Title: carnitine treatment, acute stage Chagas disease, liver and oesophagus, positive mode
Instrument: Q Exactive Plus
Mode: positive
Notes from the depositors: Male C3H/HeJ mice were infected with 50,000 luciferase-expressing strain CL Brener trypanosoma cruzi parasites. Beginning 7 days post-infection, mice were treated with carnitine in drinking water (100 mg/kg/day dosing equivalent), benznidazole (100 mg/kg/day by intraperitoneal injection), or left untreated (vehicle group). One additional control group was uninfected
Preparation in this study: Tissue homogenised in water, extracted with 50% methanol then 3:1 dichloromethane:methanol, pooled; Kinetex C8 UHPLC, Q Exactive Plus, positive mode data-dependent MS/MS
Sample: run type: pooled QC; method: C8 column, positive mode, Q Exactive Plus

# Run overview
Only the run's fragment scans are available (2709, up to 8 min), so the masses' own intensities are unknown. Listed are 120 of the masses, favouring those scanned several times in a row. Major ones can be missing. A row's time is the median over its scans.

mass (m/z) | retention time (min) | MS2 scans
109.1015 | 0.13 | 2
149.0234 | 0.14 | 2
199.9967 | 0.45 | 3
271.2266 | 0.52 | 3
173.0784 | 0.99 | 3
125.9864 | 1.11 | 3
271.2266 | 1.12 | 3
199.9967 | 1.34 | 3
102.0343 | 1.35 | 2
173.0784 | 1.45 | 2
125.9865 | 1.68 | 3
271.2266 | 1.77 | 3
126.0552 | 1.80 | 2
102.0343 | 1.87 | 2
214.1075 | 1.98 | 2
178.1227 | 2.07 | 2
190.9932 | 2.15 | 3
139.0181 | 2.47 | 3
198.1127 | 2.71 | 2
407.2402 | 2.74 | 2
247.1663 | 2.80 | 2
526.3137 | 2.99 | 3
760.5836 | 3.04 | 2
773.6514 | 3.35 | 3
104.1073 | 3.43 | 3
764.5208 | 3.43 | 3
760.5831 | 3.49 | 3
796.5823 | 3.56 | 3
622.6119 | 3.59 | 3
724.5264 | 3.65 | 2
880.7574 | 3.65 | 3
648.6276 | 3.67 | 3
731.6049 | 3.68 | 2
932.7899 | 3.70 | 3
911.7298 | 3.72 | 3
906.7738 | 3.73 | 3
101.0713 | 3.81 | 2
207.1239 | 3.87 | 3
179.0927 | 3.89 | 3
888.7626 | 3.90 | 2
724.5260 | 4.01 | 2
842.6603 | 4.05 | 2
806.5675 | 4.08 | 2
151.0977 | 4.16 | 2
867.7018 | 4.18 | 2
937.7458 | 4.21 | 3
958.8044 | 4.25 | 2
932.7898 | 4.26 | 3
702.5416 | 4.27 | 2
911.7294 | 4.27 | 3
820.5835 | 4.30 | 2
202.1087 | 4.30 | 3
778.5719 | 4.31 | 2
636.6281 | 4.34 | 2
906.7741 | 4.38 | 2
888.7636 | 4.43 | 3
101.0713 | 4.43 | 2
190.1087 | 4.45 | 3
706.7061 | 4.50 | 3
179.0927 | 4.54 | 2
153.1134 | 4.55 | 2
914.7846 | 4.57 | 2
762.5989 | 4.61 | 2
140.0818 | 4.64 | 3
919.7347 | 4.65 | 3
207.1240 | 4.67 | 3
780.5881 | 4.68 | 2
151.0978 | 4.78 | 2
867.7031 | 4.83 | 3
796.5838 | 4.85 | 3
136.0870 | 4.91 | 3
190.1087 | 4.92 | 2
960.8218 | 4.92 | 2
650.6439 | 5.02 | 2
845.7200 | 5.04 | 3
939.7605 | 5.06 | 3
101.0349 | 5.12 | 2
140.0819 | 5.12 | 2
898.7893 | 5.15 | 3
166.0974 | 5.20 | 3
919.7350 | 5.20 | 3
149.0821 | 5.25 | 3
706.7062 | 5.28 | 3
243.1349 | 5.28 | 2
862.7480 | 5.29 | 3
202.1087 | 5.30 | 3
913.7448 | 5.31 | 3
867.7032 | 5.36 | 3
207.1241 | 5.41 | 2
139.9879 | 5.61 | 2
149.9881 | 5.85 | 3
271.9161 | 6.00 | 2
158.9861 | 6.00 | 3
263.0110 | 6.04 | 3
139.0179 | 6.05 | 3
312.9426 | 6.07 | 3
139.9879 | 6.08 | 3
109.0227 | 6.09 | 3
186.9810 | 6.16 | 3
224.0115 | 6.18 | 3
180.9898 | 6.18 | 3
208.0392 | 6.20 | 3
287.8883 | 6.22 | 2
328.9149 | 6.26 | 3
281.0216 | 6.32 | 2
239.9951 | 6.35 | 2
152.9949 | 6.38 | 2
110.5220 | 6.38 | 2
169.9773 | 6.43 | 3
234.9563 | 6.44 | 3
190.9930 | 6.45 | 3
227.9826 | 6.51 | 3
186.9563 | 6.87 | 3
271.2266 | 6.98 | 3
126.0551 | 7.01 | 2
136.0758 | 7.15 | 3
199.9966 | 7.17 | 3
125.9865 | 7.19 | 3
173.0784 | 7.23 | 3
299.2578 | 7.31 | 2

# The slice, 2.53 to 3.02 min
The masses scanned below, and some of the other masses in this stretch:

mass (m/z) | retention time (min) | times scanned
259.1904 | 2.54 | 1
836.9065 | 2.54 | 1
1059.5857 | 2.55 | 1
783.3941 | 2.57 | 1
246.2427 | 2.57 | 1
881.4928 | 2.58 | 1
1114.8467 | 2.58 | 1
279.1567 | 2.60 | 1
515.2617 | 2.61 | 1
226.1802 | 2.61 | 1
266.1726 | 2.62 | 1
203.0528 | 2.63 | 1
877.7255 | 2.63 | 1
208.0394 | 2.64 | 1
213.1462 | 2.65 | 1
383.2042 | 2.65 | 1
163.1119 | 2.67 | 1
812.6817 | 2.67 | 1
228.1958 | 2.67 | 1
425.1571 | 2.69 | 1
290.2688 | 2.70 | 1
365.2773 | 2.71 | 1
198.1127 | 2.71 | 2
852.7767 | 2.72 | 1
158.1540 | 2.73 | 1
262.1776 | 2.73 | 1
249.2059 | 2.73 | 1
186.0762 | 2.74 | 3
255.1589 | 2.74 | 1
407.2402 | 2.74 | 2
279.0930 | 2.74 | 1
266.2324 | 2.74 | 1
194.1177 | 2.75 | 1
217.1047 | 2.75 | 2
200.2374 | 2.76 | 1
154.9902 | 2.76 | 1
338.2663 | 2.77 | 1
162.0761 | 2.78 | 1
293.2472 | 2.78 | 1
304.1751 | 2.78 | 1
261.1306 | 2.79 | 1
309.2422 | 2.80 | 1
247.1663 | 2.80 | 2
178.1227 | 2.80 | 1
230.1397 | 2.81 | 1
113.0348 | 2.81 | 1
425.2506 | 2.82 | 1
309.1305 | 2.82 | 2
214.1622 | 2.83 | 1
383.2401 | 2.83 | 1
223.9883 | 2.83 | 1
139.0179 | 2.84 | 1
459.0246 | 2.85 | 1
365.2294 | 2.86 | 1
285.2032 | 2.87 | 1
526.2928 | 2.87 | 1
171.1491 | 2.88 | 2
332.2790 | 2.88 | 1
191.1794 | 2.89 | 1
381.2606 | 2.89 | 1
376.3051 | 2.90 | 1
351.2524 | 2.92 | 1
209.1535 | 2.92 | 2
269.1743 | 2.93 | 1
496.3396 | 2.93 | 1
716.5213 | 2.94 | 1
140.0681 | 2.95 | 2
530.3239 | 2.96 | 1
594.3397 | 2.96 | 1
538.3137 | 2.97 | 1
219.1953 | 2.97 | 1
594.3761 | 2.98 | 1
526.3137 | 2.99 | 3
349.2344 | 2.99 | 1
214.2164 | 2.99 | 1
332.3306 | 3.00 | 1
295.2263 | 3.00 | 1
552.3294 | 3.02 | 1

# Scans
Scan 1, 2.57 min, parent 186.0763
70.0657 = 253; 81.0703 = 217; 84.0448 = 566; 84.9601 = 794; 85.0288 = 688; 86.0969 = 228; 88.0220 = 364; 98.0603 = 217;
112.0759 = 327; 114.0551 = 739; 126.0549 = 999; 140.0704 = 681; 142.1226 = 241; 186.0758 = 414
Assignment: Tentative composition C8H12NO4+. Confidence 0.67.
Peak formulas, by exact mass: 186.0758 C8H12NO4+ (precursor) | 140.0704 C7H10NO2+ | 126.0549 C6H8NO2+ | 114.0551 C5H8NO2+ | 112.0759 C6H10NO+ | 98.0603 C5H8NO+ | 86.0969 C5H12N+ | 85.0288 C4H5O2+ | 84.0448 C4H6NO+ | 81.0703 C6H9+ | 70.0657 C4H8N+

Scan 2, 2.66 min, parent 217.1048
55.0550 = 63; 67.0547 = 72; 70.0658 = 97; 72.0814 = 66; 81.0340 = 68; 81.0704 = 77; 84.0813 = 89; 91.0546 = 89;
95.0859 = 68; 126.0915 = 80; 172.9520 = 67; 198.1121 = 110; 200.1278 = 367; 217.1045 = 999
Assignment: Low-mass fragments fit 126.0915 C7H12NO+, 91.0546 C7H7+, 84.0813 C5H10N+, 81.0704 C6H9+, 72.0814 C4H10N+, 70.0658 C4H8N+, 67.0547 C5H7+. Often a marker: 91.0546 (benzyl or tropylium), 84.0813 (lysine or pipecolate immonium), 70.0658 (proline immonium); isomers are possible. No confident formula. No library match.

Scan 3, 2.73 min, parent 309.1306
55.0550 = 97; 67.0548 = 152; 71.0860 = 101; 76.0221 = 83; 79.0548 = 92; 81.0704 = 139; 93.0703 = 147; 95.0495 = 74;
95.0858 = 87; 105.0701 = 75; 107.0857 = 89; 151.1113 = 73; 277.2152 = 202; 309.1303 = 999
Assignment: Tentative composition C12H17N6O4+. Another ion of the same compound would help confirm this. Confidence 0.73.
Peak formulas, by exact mass: 309.1303 C12H17N6O4+ (precursor) | 107.0857 C8H11+ | 105.0701 C8H9+ | 95.0858 C7H11+ | 95.0495 C6H7O+ | 93.0703 C7H9+ | 81.0704 C6H9+ | 79.0548 C6H7+ | 71.0860 C5H11+ | 67.0548 C5H7+ | 55.0550 C4H7+

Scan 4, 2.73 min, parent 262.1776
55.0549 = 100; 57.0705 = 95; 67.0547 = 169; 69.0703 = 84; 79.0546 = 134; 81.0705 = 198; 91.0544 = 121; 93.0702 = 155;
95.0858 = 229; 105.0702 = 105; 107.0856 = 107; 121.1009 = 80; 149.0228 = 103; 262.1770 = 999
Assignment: Composition C14H25NNaO2+; not identified further. Another ion of the same compound would help confirm this. Confidence 0.94.
Peak formulas, by exact mass: 262.1770 C14H25NNaO2+ (precursor) | 121.1009 C9H13+ | 107.0856 C8H11+ | 105.0702 C8H9+ | 95.0858 C7H11+ | 93.0702 C7H9+ | 91.0544 C7H7+ | 81.0705 C6H9+ | 79.0546 C6H7+ | 69.0703 C5H9+ | 67.0547 C5H7+ | 57.0705 C4H9+ | 55.0549 C4H7+

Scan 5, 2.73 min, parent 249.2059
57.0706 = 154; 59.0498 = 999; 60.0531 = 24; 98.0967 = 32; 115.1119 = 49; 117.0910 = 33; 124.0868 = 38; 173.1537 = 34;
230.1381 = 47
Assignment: Ion C13H29O4+, likely [M+H]+ of C13H28O4; structure open. Confidence 0.99.
Peak formulas, by exact mass: 115.1119 C7H15O+ | 59.0498 C3H7O+ | 57.0706 C4H9+
Possible structures for C13H28O4 [M+H]+ (probability): Tri(propylene glycol) butyl ether, CCCCOCC(C)OCC(C)OCC(C)O, p=11% | 2-[2-(2-butoxypropoxy)propoxy]propan-1-ol, CCCCOC(C)COC(C)COC(C)CO, p=4% | 3-[3-(3-butoxypropoxy)propoxy]propan-1-ol, CCCCOCCCOCCCOCCCO, p=3% | other, p=82%

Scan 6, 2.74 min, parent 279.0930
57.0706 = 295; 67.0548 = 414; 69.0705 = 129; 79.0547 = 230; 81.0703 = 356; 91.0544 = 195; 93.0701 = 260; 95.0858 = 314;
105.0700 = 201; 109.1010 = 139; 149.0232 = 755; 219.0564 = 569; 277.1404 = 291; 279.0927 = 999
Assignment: Tentative composition C18H16OP+.

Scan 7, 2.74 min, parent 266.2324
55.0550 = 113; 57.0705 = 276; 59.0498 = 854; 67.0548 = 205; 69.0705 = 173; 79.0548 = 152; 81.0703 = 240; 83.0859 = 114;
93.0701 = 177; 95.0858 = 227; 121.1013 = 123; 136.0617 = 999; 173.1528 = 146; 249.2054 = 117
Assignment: Appears at about the same time as scan 5, and together they fit one molecule, C13H28O4, as [M+H]+ there and [M+NH4]+ here. That would make the ion C13H32NO4+.
Peak formulas, by exact mass: 121.1013 C9H13+ | 95.0858 C7H11+ | 93.0701 C7H9+ | 83.0859 C6H11+ | 81.0703 C6H9+ | 79.0548 C6H7+ | 69.0705 C5H9+ | 67.0548 C5H7+ | 59.0498 C3H7O+ | 57.0705 C4H9+ | 55.0550 C4H7+

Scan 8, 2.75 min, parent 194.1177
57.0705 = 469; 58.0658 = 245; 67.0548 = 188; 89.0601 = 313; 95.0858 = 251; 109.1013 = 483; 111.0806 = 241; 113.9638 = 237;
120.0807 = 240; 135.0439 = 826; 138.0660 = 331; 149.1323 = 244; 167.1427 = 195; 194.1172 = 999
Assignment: Ion C11H16NO2+, likely [M]+ of C11H16NO2; structure open. Confidence 0.73.
Peak formulas, by exact mass: 194.1172 C11H16NO2+ (precursor) | 135.0439 C8H7O2+ | 120.0807 C8H10N+ | 111.0806 C7H11O+ | 109.1013 C8H13+ | 95.0858 C7H11+ | 67.0548 C5H7+ | 58.0658 C3H8N+ | 57.0705 C4H9+
Possible structures for C11H16NO2 [M]+ (probability): (4-carboxyphenyl)methyl-trimethylazanium, C[N+](C)(C)Cc1ccc(C(=O)O)cc1, p=46% | other, p=54%

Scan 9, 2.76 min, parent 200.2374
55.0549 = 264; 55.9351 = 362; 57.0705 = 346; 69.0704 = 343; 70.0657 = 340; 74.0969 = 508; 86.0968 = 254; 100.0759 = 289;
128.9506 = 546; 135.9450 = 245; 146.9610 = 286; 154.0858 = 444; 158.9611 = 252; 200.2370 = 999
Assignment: Tentative composition C13H30N+. A better scan would help confirm this.

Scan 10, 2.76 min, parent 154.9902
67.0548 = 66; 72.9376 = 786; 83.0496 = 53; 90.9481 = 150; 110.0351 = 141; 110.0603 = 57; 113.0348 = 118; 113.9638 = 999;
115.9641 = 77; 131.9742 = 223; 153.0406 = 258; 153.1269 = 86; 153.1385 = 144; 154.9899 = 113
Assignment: Reads as iron adduct ion (FeC4H7N2O+). Confidence 0.94.

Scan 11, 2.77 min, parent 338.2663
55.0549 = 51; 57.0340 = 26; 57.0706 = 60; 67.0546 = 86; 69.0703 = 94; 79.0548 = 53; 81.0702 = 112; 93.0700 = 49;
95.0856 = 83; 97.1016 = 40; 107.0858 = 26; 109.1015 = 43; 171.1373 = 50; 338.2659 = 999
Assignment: Tentative composition C18H37NNaO3+. Another ion of the same compound would help confirm this. Confidence 0.82.
Peak formulas, by exact mass: 338.2659 C18H37NNaO3+ (precursor) | 171.1373 C10H19O2+ | 109.1015 C8H13+ | 107.0858 C8H11+ | 97.1016 C7H13+ | 95.0856 C7H11+ | 93.0700 C7H9+ | 81.0702 C6H9+ | 79.0548 C6H7+ | 69.0703 C5H9+ | 67.0546 C5H7+ | 57.0706 C4H9+ | 57.0340 C3H5O+ | 55.0549 C4H7+

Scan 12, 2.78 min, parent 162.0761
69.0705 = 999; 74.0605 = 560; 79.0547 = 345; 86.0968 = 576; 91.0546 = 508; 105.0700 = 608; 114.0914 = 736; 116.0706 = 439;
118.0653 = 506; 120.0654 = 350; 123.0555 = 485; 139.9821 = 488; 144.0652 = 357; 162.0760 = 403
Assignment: Ion C6H12NO4+, likely [M+H]+ of C6H11NO4; structure open.

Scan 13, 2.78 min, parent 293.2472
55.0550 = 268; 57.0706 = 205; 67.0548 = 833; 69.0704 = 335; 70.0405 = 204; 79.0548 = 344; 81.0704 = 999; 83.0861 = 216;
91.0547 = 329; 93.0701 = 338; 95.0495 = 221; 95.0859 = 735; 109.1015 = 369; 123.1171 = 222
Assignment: Low-mass fragments fit 123.1171 C9H15+, 109.1015 C8H13+, 95.0859 C7H11+, 95.0495 C6H7O+, 93.0701 C7H9+, 91.0547 C7H7+, 83.0861 C6H11+, 81.0704 C6H9+, 79.0548 C6H7+, 70.0405 C2H4N3+, 69.0704 C5H9+, 67.0548 C5H7+. Often a marker: 91.0547 (benzyl or tropylium); isomers are possible. No confident formula. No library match.

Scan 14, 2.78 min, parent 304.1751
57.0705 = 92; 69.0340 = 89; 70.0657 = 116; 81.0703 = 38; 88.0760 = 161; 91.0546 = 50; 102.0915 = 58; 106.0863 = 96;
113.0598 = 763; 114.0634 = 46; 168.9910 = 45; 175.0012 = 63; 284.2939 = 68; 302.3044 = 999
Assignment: Composition C14H26NO6+; not identified further. Confidence 0.98.
Peak formulas, by exact mass: 113.0598 C6H9O2+ | 91.0546 C7H7+ | 69.0340 C4H5O+ | 57.0705 C4H9+

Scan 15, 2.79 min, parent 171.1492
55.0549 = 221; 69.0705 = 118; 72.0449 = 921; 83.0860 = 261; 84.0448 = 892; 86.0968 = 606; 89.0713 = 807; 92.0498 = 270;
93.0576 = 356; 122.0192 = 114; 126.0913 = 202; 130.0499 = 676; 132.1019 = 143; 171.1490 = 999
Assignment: Tentative composition C9H19N2O+. Confidence 0.57.
Peak formulas, by exact mass: 171.1490 C9H19N2O+ (precursor) | 126.0913 C7H12NO+ | 93.0576 C6H7N+• | 92.0498 C6H6N+ | 89.0713 C3H9N2O+ | 86.0968 C5H12N+ | 84.0448 C4H6NO+ | 83.0860 C6H11+ | 72.0449 C3H6NO+ | 69.0705 C5H9+ | 55.0549 C4H7+

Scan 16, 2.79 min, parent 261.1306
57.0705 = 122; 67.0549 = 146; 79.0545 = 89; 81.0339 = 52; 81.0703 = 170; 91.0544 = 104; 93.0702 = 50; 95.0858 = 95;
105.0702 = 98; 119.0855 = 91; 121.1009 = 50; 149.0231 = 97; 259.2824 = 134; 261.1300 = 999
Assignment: Low-mass fragments fit 121.1009 C9H13+, 119.0855 C9H11+, 105.0702 C8H9+, 95.0858 C7H11+, 93.0702 C7H9+, 91.0544 C7H7+, 81.0703 C6H9+, 81.0339 C5H5O+, 79.0545 C6H7+, 67.0549 C5H7+, 57.0705 C4H9+. Often a marker: 91.0544 (benzyl or tropylium); isomers are possible. No confident formula. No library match.

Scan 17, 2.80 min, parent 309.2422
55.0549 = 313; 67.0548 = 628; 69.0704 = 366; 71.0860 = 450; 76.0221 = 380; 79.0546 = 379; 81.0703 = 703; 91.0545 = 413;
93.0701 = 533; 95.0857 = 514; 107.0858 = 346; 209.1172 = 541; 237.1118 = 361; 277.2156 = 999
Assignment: Composition C19H33O3+; not identified further. Confidence 1.00. Class: Fatty Acyls.
Peak formulas, by exact mass: 209.1172 C12H17O3+ | 107.0858 C8H11+ | 95.0857 C7H11+ | 93.0701 C7H9+ | 91.0545 C7H7+ | 81.0703 C6H9+ | 79.0546 C6H7+ | 71.0860 C5H11+ | 69.0704 C5H9+ | 67.0548 C5H7+ | 55.0549 C4H7+

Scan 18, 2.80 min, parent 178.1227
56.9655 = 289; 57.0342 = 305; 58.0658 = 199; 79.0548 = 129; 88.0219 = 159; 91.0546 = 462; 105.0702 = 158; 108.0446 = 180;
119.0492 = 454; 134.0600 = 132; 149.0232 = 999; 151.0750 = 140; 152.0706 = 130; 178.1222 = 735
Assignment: Tentative composition C11H16NO+. Confidence 0.84.
Peak formulas, by exact mass: 178.1222 C11H16NO+ (precursor) | 134.0600 C8H8NO+ | 119.0492 C8H7O+ | 108.0446 C6H6NO+ | 105.0702 C8H9+ | 91.0546 C7H7+ | 79.0548 C6H7+ | 58.0658 C3H8N+ | 57.0342 C3H5O+

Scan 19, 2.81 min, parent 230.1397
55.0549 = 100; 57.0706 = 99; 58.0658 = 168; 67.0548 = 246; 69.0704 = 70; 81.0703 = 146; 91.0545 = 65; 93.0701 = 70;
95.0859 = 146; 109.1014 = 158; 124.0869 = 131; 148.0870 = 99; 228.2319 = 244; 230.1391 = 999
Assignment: Tentative composition C12H16N5+. Confidence 0.81. Class: Diazines.
Peak formulas, by exact mass: 230.1391 C12H16N5+ (precursor) | 148.0870 C8H10N3+ | 124.0869 C6H10N3+ | 109.1014 C8H13+ | 95.0859 C7H11+ | 93.0701 C7H9+ | 91.0545 C7H7+ | 81.0703 C6H9+ | 69.0704 C5H9+ | 67.0548 C5H7+ | 58.0658 C3H8N+ | 57.0706 C4H9+ | 55.0549 C4H7+

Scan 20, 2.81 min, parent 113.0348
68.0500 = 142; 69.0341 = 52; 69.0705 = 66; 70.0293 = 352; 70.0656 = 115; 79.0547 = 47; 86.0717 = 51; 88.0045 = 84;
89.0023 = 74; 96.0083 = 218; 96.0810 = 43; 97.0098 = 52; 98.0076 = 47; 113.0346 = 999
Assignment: [M+H]+ of C4H4N2O2; best candidate, uncertain: Uracil, O=c1cc[nH]c(=O)[nH]1.

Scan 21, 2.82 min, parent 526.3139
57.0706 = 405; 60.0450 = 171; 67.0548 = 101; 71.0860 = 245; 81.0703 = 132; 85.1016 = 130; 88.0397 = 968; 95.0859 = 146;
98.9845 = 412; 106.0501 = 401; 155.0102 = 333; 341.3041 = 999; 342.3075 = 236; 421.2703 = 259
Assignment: Composition C24H49NO9P+; not identified further. Confidence 1.00. Class: Glycerophospholipids.
Peak formulas, by exact mass: 155.0102 C3H8O5P+ | 106.0501 C3H8NO3+ | 98.9845 H4O4P+ | 95.0859 C7H11+ | 88.0397 C3H6NO2+ | 85.1016 C6H13+ | 81.0703 C6H9+ | 71.0860 C5H11+ | 67.0548 C5H7+ | 60.0450 C2H6NO+ | 57.0706 C4H9+

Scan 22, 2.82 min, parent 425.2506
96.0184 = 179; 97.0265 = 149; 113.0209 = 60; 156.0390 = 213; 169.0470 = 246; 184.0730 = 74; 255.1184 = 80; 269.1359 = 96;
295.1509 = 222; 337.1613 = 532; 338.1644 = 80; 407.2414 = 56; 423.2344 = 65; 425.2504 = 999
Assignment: Ion C21H38NaO7+, likely [M+Na]+ of C21H38O7; structure open. Confidence 0.91.
Peak formulas, by exact mass: 425.2504 C21H38NaO7+ (precursor) | 407.2414 C21H36NaO6+ | 269.1359 C12H22NaO5+ | 169.0470 C6H10NaO4+ | 113.0209 C3H6NaO3+ | 97.0265 C3H6NaO2+

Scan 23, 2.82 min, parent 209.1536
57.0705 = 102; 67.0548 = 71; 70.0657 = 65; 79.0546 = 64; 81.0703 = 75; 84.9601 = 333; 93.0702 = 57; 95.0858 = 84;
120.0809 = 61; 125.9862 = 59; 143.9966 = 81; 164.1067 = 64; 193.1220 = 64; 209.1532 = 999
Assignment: Low-mass fragments fit 95.0858 C7H11+, 93.0702 C7H9+, 81.0703 C6H9+, 79.0546 C6H7+, 67.0548 C5H7+, 57.0705 C4H9+. No confident formula. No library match.

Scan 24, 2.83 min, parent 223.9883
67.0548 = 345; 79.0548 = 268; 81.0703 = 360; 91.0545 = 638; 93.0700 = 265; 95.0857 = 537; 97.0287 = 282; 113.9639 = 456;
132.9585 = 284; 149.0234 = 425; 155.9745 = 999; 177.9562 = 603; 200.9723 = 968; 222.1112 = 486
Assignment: Likely inorganic or metal-containing ion. A better scan would help confirm this. Confidence 0.78.

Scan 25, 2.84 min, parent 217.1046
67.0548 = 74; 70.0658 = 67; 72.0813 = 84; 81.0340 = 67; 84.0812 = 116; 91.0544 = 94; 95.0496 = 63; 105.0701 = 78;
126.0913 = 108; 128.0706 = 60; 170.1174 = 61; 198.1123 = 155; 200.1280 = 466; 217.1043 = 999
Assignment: Low-mass fragments fit 126.0913 C7H12NO+, 105.0701 C8H9+, 91.0544 C7H7+, 84.0812 C5H10N+, 72.0813 C4H10N+, 67.0548 C5H7+. Often a marker: 91.0544 (benzyl or tropylium), 84.0812 (lysine or pipecolate immonium); isomers are possible. No confident formula. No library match.

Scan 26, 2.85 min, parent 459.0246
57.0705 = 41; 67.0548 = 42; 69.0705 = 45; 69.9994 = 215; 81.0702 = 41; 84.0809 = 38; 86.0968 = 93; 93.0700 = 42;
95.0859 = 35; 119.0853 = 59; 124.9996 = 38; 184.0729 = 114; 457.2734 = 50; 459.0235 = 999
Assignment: Low-mass fragments fit 119.0853 C9H11+, 95.0859 C7H11+, 93.0700 C7H9+, 86.0968 C5H12N+, 84.0809 C5H10N+, 81.0702 C6H9+, 69.0705 C5H9+, 67.0548 C5H7+, 57.0705 C4H9+. Often a marker: 84.0809 (lysine or pipecolate immonium); isomers are possible. No confident formula. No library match.

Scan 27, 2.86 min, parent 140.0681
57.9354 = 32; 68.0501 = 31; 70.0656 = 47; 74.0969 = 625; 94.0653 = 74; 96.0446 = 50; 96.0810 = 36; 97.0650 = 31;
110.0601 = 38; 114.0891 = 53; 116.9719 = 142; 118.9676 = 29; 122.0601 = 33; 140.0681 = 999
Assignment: Tentative composition C5H11NNaO2+. The call may need more than this one scan.

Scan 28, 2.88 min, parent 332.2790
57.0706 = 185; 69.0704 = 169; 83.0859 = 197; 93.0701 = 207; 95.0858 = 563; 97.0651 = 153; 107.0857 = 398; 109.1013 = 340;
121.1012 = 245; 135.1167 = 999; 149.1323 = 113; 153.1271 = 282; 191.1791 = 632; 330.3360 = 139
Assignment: Composition C18H38NO4+; not identified further. Confidence 0.98.
Peak formulas, by exact mass: 153.1271 C10H17O+ | 149.1323 C11H17+ | 135.1167 C10H15+ | 121.1012 C9H13+ | 109.1013 C8H13+ | 107.0857 C8H11+ | 97.0651 C6H9O+ | 95.0858 C7H11+ | 93.0701 C7H9+ | 83.0859 C6H11+ | 69.0704 C5H9+ | 57.0706 C4H9+

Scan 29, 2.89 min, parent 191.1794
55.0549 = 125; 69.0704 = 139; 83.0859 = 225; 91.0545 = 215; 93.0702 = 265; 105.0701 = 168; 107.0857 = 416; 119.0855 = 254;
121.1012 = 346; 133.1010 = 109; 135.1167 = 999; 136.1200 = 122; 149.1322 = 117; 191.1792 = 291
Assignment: Composition C14H23+; not identified further. Possibly formed in the source. Confidence 1.00.
Peak formulas, by exact mass: 191.1792 C14H23+ (precursor) | 149.1322 C11H17+ | 135.1167 C10H15+ | 133.1010 C10H13+ | 121.1012 C9H13+ | 119.0855 C9H11+ | 107.0857 C8H11+ | 105.0701 C8H9+ | 93.0702 C7H9+ | 91.0545 C7H7+ | 83.0859 C6H11+ | 69.0704 C5H9+ | 55.0549 C4H7+

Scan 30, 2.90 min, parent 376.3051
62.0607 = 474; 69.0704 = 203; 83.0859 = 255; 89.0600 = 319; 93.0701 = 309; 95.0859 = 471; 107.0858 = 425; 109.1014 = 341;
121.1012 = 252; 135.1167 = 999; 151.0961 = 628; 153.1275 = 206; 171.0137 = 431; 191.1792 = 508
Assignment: Composition C20H42NO5+; not identified further. Confidence 0.93.
Peak formulas, by exact mass: 191.1792 C14H23+ | 153.1275 C10H17O+ | 151.0961 C6H15O4+ | 135.1167 C10H15+ | 121.1012 C9H13+ | 109.1014 C8H13+ | 107.0858 C8H11+ | 95.0859 C7H11+ | 93.0701 C7H9+ | 83.0859 C6H11+ | 69.0704 C5H9+

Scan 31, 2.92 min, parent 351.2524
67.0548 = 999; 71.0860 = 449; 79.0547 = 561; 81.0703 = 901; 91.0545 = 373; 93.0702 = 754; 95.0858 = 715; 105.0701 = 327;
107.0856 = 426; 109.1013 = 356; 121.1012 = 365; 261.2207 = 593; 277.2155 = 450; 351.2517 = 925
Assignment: Composition C21H35O4+; not identified further. Confidence 1.00.
Peak formulas, by exact mass: 351.2517 C21H35O4+ (precursor) | 121.1012 C9H13+ | 109.1013 C8H13+ | 107.0856 C8H11+ | 105.0701 C8H9+ | 95.0858 C7H11+ | 93.0702 C7H9+ | 91.0545 C7H7+ | 81.0703 C6H9+ | 79.0547 C6H7+ | 71.0860 C5H11+ | 67.0548 C5H7+

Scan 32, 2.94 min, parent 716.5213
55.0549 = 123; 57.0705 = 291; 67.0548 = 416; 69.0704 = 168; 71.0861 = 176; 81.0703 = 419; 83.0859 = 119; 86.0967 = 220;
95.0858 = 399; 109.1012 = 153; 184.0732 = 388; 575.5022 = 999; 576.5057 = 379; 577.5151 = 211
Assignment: Composition C39H75NO8P+; not identified further. Confidence 1.00. Class: Glycerophospholipids.
Peak formulas, by exact mass: 184.0732 C5H15NO4P+ | 109.1012 C8H13+ | 95.0858 C7H11+ | 86.0967 C5H12N+ | 83.0859 C6H11+ | 81.0703 C6H9+ | 71.0861 C5H11+ | 69.0704 C5H9+ | 67.0548 C5H7+ | 57.0705 C4H9+ | 55.0549 C4H7+

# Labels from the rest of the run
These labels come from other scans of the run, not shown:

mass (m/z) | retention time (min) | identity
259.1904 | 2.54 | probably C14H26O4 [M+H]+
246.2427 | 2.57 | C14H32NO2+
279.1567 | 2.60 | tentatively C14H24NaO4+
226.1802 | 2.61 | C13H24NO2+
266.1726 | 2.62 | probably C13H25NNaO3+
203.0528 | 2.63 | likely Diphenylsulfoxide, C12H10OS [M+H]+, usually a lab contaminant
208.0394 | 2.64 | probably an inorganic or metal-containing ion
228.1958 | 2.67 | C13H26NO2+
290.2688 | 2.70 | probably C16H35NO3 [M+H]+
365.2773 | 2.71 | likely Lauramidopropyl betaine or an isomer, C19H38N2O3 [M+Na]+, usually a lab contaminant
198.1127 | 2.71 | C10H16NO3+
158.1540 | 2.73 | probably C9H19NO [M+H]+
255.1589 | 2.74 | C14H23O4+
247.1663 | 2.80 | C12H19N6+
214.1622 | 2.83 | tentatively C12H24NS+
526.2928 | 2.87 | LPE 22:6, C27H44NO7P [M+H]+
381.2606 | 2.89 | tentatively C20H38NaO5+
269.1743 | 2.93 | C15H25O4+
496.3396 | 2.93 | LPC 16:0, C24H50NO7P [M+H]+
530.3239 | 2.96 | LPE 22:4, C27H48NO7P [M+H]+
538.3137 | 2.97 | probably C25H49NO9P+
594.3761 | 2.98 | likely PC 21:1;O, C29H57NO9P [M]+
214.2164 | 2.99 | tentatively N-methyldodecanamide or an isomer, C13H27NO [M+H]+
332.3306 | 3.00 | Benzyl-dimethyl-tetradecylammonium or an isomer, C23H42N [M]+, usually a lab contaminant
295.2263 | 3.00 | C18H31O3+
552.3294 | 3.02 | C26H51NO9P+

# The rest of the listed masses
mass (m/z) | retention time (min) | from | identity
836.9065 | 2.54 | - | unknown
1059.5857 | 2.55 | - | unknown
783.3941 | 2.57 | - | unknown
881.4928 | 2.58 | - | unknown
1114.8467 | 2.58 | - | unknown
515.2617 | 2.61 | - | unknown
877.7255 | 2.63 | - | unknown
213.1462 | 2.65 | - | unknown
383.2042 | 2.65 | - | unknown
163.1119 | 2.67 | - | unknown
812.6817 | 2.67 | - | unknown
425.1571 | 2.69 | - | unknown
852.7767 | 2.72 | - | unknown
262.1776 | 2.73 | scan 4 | probably C14H25NNaO2+
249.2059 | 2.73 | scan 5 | probably C13H28O4 [M+H]+
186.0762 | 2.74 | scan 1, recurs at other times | tentatively C8H12NO4+ (perhaps background, or a peak's tail)
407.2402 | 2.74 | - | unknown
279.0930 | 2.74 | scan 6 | tentatively C18H16OP+
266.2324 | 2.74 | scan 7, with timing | probably [M+NH4]+ of the molecule that gives 249.2059 (C13H28O4)
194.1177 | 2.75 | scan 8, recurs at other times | probably C11H16NO2 [M]+ (perhaps background, or a peak's tail)
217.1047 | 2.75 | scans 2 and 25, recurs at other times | unknown (perhaps background, or a peak's tail)
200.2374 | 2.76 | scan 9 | tentatively C13H30N+
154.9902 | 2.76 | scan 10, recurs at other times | probably an iron adduct ion (perhaps background, or a peak's tail)
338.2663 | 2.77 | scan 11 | tentatively C18H37NNaO3+
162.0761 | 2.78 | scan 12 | probably C6H11NO4 [M+H]+
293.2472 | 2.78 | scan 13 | unknown
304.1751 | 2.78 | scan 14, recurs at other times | C14H26NO6+ (perhaps background, or a peak's tail)
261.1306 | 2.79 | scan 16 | unknown
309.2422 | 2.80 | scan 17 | C19H33O3+
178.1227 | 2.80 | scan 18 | tentatively C11H16NO+
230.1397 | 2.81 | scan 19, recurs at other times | tentatively C12H16N5+ (perhaps background, or a peak's tail)
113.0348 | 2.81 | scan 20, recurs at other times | tentatively Uracil, C4H4N2O2 [M+H]+ (perhaps background, or a peak's tail)
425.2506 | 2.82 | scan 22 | probably C21H38O7 [M+Na]+
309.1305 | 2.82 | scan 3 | tentatively C12H17N6O4+
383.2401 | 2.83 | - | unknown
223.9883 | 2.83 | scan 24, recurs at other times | probably an inorganic or metal-containing ion (perhaps background, or a peak's tail)
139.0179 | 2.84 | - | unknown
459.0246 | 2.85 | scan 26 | unknown
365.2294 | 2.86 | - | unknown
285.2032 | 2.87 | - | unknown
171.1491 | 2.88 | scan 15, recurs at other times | tentatively C9H19N2O+ (perhaps background, or a peak's tail)
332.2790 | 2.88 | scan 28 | C18H38NO4+
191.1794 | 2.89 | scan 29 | C14H23+
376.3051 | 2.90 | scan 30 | C20H42NO5+
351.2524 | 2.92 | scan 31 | C21H35O4+
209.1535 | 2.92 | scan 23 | unknown
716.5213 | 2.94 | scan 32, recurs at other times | C39H75NO8P+ (perhaps background, or a peak's tail)
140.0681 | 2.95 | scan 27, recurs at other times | tentatively C5H11NNaO2+ (perhaps background, or a peak's tail)
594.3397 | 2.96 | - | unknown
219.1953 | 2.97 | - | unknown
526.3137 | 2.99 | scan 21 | C24H49NO9P+
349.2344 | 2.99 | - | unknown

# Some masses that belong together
- At 2.73 min, 2 masses probably come from one molecule, C13H28O4: 249.2059 [M+H]+ and 266.2324 [M+NH4]+.